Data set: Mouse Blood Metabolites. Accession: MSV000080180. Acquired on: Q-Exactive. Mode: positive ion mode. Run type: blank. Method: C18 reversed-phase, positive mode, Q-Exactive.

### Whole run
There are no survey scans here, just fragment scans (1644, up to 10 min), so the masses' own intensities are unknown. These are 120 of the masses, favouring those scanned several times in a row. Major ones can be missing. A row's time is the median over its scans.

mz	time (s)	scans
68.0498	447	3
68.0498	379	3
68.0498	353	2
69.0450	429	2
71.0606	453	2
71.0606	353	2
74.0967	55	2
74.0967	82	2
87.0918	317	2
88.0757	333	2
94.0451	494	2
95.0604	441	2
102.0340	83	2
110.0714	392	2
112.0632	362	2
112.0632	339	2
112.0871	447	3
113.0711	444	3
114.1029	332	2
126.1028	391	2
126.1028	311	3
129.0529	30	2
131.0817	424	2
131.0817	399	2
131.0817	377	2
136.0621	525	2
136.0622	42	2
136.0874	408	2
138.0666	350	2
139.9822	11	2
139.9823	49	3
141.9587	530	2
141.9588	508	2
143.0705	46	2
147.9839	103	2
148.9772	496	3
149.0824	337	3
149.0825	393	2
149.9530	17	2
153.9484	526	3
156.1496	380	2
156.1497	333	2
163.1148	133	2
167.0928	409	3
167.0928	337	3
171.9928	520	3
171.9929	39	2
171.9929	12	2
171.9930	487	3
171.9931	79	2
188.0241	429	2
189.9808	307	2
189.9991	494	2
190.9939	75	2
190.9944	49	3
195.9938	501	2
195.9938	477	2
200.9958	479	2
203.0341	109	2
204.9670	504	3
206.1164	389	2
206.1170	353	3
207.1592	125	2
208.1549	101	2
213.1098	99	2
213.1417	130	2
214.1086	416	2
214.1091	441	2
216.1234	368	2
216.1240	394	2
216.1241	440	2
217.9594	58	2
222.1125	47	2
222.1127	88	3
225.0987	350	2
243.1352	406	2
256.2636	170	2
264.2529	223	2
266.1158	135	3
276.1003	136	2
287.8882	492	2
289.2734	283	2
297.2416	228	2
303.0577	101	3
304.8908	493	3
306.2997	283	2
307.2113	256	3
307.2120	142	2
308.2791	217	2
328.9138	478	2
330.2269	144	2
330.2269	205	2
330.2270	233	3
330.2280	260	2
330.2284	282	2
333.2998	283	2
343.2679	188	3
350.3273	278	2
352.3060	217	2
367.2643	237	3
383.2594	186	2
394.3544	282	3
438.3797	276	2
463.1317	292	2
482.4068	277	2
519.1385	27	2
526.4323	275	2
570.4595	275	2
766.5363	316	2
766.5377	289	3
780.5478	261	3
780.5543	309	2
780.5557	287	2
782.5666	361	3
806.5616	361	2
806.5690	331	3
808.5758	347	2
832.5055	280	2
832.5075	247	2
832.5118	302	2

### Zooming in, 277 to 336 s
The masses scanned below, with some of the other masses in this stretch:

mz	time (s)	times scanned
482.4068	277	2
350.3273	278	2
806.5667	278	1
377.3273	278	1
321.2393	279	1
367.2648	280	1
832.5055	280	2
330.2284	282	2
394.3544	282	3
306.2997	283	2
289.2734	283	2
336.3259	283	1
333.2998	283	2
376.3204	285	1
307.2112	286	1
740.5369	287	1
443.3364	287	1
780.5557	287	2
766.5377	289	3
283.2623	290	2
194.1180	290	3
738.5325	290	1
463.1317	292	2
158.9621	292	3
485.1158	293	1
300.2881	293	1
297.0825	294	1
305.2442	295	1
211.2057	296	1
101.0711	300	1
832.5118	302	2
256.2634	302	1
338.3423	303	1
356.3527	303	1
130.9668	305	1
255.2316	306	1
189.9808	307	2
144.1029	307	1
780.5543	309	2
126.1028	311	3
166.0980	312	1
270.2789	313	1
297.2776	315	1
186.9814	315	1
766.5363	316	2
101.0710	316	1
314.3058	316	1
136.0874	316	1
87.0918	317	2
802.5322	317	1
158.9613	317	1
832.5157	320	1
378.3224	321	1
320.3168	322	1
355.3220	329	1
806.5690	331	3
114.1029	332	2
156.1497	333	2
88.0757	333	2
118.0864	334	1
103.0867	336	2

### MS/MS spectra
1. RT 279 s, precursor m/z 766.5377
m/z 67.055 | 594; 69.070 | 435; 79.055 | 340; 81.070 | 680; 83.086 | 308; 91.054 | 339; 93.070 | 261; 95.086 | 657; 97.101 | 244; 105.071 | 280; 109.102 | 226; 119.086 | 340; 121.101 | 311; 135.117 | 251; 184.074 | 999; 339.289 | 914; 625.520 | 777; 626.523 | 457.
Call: Composition C43H77NO8P+; not identified further. Likely class: Glycerophospholipids.
Peak formulas, by exact mass: m/z 67.055 C5H7+ | m/z 69.070 C5H9+ | m/z 79.055 C6H7+ | m/z 81.070 C6H9+ | m/z 83.086 C6H11+ | m/z 91.054 C7H7+ | m/z 93.070 C7H9+ | m/z 95.086 C7H11+ | m/z 97.101 C7H13+ | m/z 105.071 C8H9+ | m/z 109.102 C8H13+ | m/z 119.086 C9H11+ | m/z 121.101 C9H13+ | m/z 135.117 C10H15+ | m/z 184.074 C5H15NO4P+ | m/z 339.289 C21H39O3+ | m/z 625.520 C41H69O4+ | m/z 626.523 C37H73NO4P+

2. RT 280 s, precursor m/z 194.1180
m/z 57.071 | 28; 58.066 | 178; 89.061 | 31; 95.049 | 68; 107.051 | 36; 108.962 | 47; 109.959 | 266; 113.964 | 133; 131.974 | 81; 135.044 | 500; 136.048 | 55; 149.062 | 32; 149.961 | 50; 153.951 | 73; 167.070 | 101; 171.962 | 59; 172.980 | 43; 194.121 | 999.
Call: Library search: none. No confident formula. Neutral losses: C3H9N to 135.044. By mass alone: 89.061 C4H9O2+, 58.066 C3H8N+, 57.071 C4H9+.

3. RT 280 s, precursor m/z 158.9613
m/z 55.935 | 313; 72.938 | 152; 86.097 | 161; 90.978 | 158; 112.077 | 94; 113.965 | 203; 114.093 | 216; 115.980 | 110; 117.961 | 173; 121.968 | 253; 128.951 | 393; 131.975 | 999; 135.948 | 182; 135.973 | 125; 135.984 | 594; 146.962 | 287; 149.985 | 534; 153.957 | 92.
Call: Reads as salt cluster ion.

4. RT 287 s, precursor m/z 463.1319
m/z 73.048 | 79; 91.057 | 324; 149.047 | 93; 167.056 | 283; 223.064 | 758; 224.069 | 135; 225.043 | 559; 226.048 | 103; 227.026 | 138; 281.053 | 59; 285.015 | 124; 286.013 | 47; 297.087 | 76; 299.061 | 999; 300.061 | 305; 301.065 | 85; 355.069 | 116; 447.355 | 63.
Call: Reads as siloxane background ion.

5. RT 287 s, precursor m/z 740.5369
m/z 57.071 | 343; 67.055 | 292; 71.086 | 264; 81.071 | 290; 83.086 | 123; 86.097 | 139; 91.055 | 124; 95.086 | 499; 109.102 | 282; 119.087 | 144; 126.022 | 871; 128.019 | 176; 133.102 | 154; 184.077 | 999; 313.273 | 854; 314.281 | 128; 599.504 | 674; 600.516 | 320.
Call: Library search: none. No confident formula. By mass alone: 109.102 C8H13+, 86.097 C5H12N+, 83.086 C6H11+, 81.071 C6H9+, 71.086 C5H11+, 67.055 C5H7+, 57.071 C4H9+.

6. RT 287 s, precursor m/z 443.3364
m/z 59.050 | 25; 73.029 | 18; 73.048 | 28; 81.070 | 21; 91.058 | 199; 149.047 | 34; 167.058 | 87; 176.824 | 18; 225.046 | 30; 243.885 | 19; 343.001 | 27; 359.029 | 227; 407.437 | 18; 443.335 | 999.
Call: Reads as siloxane background ion.

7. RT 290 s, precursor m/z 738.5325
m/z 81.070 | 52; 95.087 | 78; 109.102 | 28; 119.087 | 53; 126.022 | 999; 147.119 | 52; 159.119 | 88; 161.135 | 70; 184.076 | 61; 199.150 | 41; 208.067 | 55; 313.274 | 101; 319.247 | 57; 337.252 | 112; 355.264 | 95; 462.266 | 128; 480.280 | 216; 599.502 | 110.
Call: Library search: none. Ranked ion formulas (unconfirmed): C38H77NO10P+ 0.09. By mass alone: 95.087 C7H11+.

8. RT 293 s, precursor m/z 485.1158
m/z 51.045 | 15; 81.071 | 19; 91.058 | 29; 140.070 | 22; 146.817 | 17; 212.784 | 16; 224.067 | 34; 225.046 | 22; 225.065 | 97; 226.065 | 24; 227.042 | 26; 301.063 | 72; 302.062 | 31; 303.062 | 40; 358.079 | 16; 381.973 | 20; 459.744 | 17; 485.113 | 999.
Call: Tentative composition C23H21F3N2NaO3S+. Another ion of the same compound would help confirm this.
Peak formulas, by exact mass: m/z 81.071 C6H9+ | m/z 91.058 C4H11S+ | m/z 485.113 precursor

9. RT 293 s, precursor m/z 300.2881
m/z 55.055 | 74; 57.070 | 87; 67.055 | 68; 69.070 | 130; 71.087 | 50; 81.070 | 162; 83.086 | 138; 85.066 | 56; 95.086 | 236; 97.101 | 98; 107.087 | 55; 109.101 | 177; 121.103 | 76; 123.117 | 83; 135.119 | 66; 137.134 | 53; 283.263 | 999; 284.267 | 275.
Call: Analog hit: Heptadecanoyl Ethanolamide | CCCCCCCCCCCCCCCCC(=O)NCCO | [M+H]+ | delta -14.0157 | -CH2. Ion C18H38NO2+, neutral C18H37NO2. The formula is firmer than the structure.
Peak formulas, by exact mass: m/z 67.055 C5H7+ | m/z 69.070 C5H9+ | m/z 71.087 C5H11+ | m/z 81.070 C6H9+ | m/z 83.086 C6H11+ | m/z 85.066 C5H9O+ | m/z 95.086 C7H11+ | m/z 97.101 C7H13+ | m/z 107.087 C8H11+ | m/z 109.101 C8H13+ | m/z 121.103 C9H13+ | m/z 123.117 C9H15+ | m/z 137.134 C10H17+ | m/z 283.263 C18H35O2+

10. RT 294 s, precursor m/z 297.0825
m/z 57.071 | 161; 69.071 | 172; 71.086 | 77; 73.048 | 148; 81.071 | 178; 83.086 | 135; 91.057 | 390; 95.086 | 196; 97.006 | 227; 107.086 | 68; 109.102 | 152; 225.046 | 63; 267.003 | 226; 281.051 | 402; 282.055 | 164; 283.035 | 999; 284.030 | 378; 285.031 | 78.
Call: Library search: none. No confident formula. By mass alone: 109.102 C8H13+, 107.086 C8H11+, 95.086 C7H11+, 83.086 C6H11+, 81.071 C6H9+, 71.086 C5H11+, 69.071 C5H9+, 57.071 C4H9+.

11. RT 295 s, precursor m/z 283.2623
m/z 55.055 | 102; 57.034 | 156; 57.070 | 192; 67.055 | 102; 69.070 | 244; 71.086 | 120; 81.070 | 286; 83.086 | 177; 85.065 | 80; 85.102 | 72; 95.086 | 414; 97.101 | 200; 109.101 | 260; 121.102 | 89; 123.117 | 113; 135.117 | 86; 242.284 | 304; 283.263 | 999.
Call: Elutes with scan 9, and the two masses fit one molecule, C18H37NO2, as [M+H]+ there and [M+H-NH3]+ here. That would make the ion C18H35O2+.
Peak formulas, by exact mass: m/z 55.055 C4H7+ | m/z 57.034 C3H5O+ | m/z 57.070 C4H9+ | m/z 67.055 C5H7+ | m/z 69.070 C5H9+ | m/z 71.086 C5H11+ | m/z 81.070 C6H9+ | m/z 83.086 C6H11+ | m/z 85.065 C5H9O+ | m/z 85.102 C6H13+ | m/z 95.086 C7H11+ | m/z 97.101 C7H13+ | m/z 109.101 C8H13+ | m/z 121.102 C9H13+ | m/z 123.117 C9H15+ | m/z 135.117 C10H15+ | m/z 283.263 precursor

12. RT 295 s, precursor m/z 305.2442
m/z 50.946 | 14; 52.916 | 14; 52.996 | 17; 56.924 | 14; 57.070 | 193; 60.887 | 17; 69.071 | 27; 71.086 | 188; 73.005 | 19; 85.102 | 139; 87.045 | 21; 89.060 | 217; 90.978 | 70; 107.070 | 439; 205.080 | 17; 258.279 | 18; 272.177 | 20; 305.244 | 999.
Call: C18H34NaO2+; most likely C18H34O2 as [M+Na]+. No structure assigned. Another ion of the same compound would help confirm this.
Peak formulas, by exact mass: m/z 57.070 C4H9+ | m/z 69.071 C5H9+ | m/z 71.086 C5H11+ | m/z 85.102 C6H13+ | m/z 87.045 C4H7O2+ | m/z 305.244 precursor

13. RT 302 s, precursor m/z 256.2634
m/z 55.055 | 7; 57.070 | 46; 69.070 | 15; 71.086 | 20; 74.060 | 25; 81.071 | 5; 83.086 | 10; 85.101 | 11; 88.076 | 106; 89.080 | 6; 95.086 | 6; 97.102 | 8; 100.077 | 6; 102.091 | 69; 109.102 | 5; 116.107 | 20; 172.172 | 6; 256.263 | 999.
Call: C16H33NO, seen as [M+H]+. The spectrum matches Palmitamide, CCCCCCCCCCCCCCCC(N)=O (MSI level 2). Shorthand FA 16:0 amide. Chain, branch and double-bond positions are not determined. Class: Fatty Acyls.
Peak formulas, by exact mass: m/z 55.055 C4H7+ | m/z 57.070 C4H9+ | m/z 69.070 C5H9+ | m/z 71.086 C5H11+ | m/z 74.060 C3H8NO+ | m/z 81.071 C6H9+ | m/z 83.086 C6H11+ | m/z 85.101 C6H13+ | m/z 88.076 C4H10NO+ | m/z 95.086 C7H11+ | m/z 97.102 C7H13+ | m/z 100.077 C5H10NO+ | m/z 102.091 C5H12NO+ | m/z 109.102 C8H13+ | m/z 116.107 C6H14NO+ | m/z 256.263 precursor

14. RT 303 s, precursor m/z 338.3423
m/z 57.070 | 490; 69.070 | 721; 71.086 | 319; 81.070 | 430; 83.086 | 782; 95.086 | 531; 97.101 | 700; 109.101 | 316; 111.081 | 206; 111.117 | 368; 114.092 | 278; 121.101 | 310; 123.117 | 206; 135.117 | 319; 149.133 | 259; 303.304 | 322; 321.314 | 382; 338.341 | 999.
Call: Composition C22H44NO+; not identified further.
Peak formulas, by exact mass: m/z 57.070 C4H9+ | m/z 69.070 C5H9+ | m/z 71.086 C5H11+ | m/z 81.070 C6H9+ | m/z 83.086 C6H11+ | m/z 95.086 C7H11+ | m/z 97.101 C7H13+ | m/z 109.101 C8H13+ | m/z 111.081 C7H11O+ | m/z 111.117 C8H15+ | m/z 114.092 C6H12NO+ | m/z 121.101 C9H13+ | m/z 123.117 C9H15+ | m/z 135.117 C10H15+ | m/z 149.133 C11H17+ | m/z 303.304 C22H39+ | m/z 321.314 C22H41O+ | m/z 338.341 precursor

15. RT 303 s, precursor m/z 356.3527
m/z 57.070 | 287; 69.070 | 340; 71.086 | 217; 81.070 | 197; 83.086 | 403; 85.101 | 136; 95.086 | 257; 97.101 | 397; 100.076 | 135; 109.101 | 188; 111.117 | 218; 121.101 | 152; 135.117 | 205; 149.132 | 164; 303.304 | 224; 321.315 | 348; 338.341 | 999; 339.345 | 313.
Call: C22H46NO2+; most likely C22H45NO2 as [M+H]+. No structure assigned. Likely class: Fatty Acyls.
Peak formulas, by exact mass: m/z 57.070 C4H9+ | m/z 69.070 C5H9+ | m/z 71.086 C5H11+ | m/z 81.070 C6H9+ | m/z 83.086 C6H11+ | m/z 85.101 C6H13+ | m/z 95.086 C7H11+ | m/z 97.101 C7H13+ | m/z 100.076 C5H10NO+ | m/z 109.101 C8H13+ | m/z 111.117 C8H15+ | m/z 121.101 C9H13+ | m/z 135.117 C10H15+ | m/z 149.132 C11H17+ | m/z 303.304 C22H39+ | m/z 321.315 C22H41O+ | m/z 338.341 C22H44NO+

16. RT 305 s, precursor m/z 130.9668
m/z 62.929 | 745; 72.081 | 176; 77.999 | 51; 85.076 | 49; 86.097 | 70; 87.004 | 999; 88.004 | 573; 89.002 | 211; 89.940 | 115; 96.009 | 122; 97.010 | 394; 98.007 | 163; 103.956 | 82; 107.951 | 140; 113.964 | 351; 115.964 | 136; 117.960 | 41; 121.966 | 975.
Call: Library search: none. No confident formula.

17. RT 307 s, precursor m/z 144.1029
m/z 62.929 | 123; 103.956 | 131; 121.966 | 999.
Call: Tentative composition C7H14NO2+. Some main peaks are unassigned, so the spectrum may be mixed.

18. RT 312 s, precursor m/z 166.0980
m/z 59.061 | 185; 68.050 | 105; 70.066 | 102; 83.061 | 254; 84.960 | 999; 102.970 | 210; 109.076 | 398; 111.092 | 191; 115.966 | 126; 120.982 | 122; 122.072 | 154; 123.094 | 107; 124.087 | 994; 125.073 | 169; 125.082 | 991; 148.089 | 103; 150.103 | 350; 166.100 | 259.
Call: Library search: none. No confident formula. Neutral losses: C2H2O to 124.087. By mass alone: 123.094 C7H11N2+, 70.066 C4H8N+, 68.050 C4H6N+, 59.061 C2H7N2+.

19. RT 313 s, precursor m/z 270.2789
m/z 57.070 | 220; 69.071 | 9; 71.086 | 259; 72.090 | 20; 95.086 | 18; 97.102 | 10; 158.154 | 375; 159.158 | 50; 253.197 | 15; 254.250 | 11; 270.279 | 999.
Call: C17H36NO+; most likely C17H35NO as [M+H]+. No structure assigned.
Ranked candidates for C17H35NO [M+H]+: N,N-bis(2-ethylhexyl)formamide, CCCCC(CC)CN(C=O)CC(CC)CCCC, p=0.28 | N,N-dioctylformamide, CCCCCCCCN(C=O)CCCCCCCC, p=0.06 | N-octylnonanamide, CCCCCCCCNC(=O)CCCCCCCC, p=0.04 | other, p=0.62
Peak formulas, by exact mass: m/z 57.070 C4H9+ | m/z 71.086 C5H11+ | m/z 95.086 C7H11+ | m/z 158.154 C9H20NO+ | m/z 270.279 precursor

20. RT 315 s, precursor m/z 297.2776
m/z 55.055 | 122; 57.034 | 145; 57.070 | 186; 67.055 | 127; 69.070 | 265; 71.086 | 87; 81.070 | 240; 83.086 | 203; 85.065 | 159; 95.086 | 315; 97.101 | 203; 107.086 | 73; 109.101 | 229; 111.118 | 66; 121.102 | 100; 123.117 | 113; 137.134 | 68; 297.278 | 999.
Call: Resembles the [M+H]+ spectrum of FA 22:1 (m/z 339.3258); the precursor differs by -C3H6. So [M+H]+ of C19H36O2. Likely change: C3H6 fewer (shorter chain).
Peak formulas, by exact mass: m/z 55.055 C4H7+ | m/z 57.034 C3H5O+ | m/z 57.070 C4H9+ | m/z 67.055 C5H7+ | m/z 69.070 C5H9+ | m/z 71.086 C5H11+ | m/z 81.070 C6H9+ | m/z 83.086 C6H11+ | m/z 85.065 C5H9O+ | m/z 95.086 C7H11+ | m/z 97.101 C7H13+ | m/z 107.086 C8H11+ | m/z 109.101 C8H13+ | m/z 111.118 C8H15+ | m/z 121.102 C9H13+ | m/z 123.117 C9H15+ | m/z 137.134 C10H17+ | m/z 297.278 precursor

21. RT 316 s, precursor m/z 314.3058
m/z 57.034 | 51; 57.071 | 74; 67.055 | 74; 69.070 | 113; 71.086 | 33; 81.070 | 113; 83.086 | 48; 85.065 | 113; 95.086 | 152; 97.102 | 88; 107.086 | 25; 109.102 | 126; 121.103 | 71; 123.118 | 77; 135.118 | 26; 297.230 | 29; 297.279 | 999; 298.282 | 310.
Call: Elutes with scan 20, and the two masses fit one molecule, C19H36O2, as [M+H]+ there and [M+NH4]+ here. So this ion is probably C19H40NO2+.
Peak formulas, by exact mass: m/z 57.034 C3H5O+ | m/z 57.071 C4H9+ | m/z 67.055 C5H7+ | m/z 69.070 C5H9+ | m/z 81.070 C6H9+ | m/z 83.086 C6H11+ | m/z 85.065 C5H9O+ | m/z 95.086 C7H11+ | m/z 97.102 C7H13+ | m/z 109.102 C8H13+ | m/z 121.103 C9H13+ | m/z 123.118 C9H15+ | m/z 297.279 C19H37O2+

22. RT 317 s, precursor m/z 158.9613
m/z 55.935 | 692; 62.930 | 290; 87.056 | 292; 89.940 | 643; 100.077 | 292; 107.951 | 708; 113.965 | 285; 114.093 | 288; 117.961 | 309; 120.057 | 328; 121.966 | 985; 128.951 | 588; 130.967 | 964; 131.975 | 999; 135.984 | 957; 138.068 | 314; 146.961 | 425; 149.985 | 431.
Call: Reads as salt cluster ion.

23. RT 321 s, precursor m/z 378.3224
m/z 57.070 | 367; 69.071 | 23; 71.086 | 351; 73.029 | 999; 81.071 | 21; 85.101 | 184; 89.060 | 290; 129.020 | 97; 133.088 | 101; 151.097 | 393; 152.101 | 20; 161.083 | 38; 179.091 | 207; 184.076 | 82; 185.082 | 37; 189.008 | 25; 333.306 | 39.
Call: C20H44NO5+; most likely C20H40O5 as [M+NH4]+. No structure assigned.
Ranked candidates for C20H40O5 [M+NH4]+: CCCCCCCCCCCCCOCCOCCOCCOC=O (in silico), p=0.17 | other, p=0.83
Peak formulas, by exact mass: m/z 57.070 C4H9+ | m/z 71.086 C5H11+ | m/z 73.029 C3H5O2+ | m/z 85.101 C6H13+ | m/z 151.097 C6H15O4+ | m/z 179.091 C7H15O5+

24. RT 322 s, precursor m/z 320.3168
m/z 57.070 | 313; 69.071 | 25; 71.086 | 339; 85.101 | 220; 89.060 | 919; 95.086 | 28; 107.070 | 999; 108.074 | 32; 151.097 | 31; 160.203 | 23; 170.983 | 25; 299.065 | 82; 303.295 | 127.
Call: C18H42NO3+; most likely C18H38O3 as [M+NH4]+. No structure assigned.
Ranked candidates for C18H38O3 [M+NH4]+: 2-(2-tetradecoxyethoxy)ethanol, CCCCCCCCCCCCCCOCCOCCO, p=0.50 | other, p=0.50
Peak formulas, by exact mass: m/z 57.070 C4H9+ | m/z 71.086 C5H11+ | m/z 85.101 C6H13+ | m/z 107.070 C4H11O3+

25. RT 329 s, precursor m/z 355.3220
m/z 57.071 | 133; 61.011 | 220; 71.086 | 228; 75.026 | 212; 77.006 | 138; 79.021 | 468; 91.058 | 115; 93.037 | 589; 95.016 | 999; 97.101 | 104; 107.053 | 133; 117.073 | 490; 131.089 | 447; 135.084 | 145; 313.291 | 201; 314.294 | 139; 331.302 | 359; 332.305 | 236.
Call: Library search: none. No confident formula. By mass alone: 97.101 C7H13+, 71.086 C5H11+, 57.071 C4H9+.

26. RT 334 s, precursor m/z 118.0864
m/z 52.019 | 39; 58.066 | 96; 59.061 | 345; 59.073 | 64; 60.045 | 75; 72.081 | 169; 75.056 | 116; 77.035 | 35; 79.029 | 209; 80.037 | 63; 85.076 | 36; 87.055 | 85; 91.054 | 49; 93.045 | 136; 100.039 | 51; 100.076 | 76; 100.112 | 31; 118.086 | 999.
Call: Composition C5H12NO2+; not identified further.

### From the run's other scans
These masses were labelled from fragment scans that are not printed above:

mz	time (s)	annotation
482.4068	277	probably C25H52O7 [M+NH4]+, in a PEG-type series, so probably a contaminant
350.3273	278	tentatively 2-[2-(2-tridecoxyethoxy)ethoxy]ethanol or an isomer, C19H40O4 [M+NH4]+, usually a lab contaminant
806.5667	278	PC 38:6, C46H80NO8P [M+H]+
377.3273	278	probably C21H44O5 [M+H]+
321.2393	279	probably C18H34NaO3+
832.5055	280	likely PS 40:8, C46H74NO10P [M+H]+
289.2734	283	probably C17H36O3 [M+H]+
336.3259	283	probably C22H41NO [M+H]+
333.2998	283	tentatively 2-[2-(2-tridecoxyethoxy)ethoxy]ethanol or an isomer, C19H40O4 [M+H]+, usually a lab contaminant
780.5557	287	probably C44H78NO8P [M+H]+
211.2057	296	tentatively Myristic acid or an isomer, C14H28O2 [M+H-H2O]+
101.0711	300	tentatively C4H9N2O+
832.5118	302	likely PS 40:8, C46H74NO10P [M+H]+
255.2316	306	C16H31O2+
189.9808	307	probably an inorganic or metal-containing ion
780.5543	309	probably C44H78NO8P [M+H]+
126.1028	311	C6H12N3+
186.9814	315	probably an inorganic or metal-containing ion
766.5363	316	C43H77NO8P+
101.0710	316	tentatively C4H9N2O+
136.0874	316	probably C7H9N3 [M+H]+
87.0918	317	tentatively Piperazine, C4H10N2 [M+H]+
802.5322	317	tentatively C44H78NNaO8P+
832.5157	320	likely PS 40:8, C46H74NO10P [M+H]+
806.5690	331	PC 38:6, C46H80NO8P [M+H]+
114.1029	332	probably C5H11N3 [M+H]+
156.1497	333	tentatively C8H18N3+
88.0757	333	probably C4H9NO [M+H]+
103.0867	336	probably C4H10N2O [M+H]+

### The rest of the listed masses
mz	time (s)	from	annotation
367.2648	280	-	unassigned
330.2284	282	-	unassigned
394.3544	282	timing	probably [M+NH4]+ of the molecule that gives 377.3273 (C21H44O5)
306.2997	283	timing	probably [M+NH4]+ of the molecule that gives 289.2734 (C17H36O3)
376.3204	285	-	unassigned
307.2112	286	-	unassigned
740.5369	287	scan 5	unassigned
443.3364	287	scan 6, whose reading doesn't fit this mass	unassigned
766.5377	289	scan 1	C43H77NO8P+
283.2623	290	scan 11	probably C18H34O2 [M+H]+
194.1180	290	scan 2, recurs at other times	unassigned (perhaps background, or a peak's tail)
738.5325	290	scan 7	unassigned
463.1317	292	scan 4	probably a siloxane background ion
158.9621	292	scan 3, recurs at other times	probably a salt cluster ion (perhaps background, or a peak's tail)
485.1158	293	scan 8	tentatively C23H21F3N2NaO3S+
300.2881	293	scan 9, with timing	probably [M+NH4]+ of the molecule that gives 283.2623 (C18H34O2)
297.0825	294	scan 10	unassigned
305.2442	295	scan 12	probably C18H34O2 [M+Na]+
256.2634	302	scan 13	putatively Palmitamide or an isomer, C16H33NO [M+H]+, usually a lab contaminant
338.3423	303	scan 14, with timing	probably [M+H-H2O]+ of the molecule that gives 356.3527 (C22H45NO2)
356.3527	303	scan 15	probably C22H45NO2 [M+H]+
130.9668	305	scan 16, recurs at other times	unassigned (perhaps background, or a peak's tail)
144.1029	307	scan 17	tentatively C7H14NO2+ (the spectrum may be mixed)
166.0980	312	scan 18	unassigned
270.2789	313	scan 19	probably C17H35NO [M+H]+
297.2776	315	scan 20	probably C19H36O2 [M+H]+
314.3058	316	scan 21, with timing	probably [M+NH4]+ of the molecule that gives 297.2776 (C19H36O2)
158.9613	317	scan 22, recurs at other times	probably a salt cluster ion (perhaps background, or a peak's tail)
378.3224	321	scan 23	probably C20H40O5 [M+NH4]+
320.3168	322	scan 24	probably C18H38O3 [M+NH4]+
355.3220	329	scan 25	unassigned
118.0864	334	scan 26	probably C5H12NO2+

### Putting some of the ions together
- At 278 s, 2 masses probably come from one molecule, C21H44O5: 377.3273 [M+H]+ and 394.3544 [M+NH4]+.
- At 283 s, 2 masses probably come from one molecule, C17H36O3: 289.2734 [M+H]+ and 306.2997 [M+NH4]+.
- At 290 s, 2 masses probably come from one molecule, C18H34O2: 283.2623 [M+H]+ and 300.2881 [M+NH4]+.
- At 303 s, 2 masses probably come from one molecule, C22H45NO2: 356.3527 [M+H]+ and 338.3423 [M+H-H2O]+.
- At 315 s, 2 masses probably come from one molecule, C19H36O2: 297.2776 [M+H]+ and 314.3058 [M+NH4]+.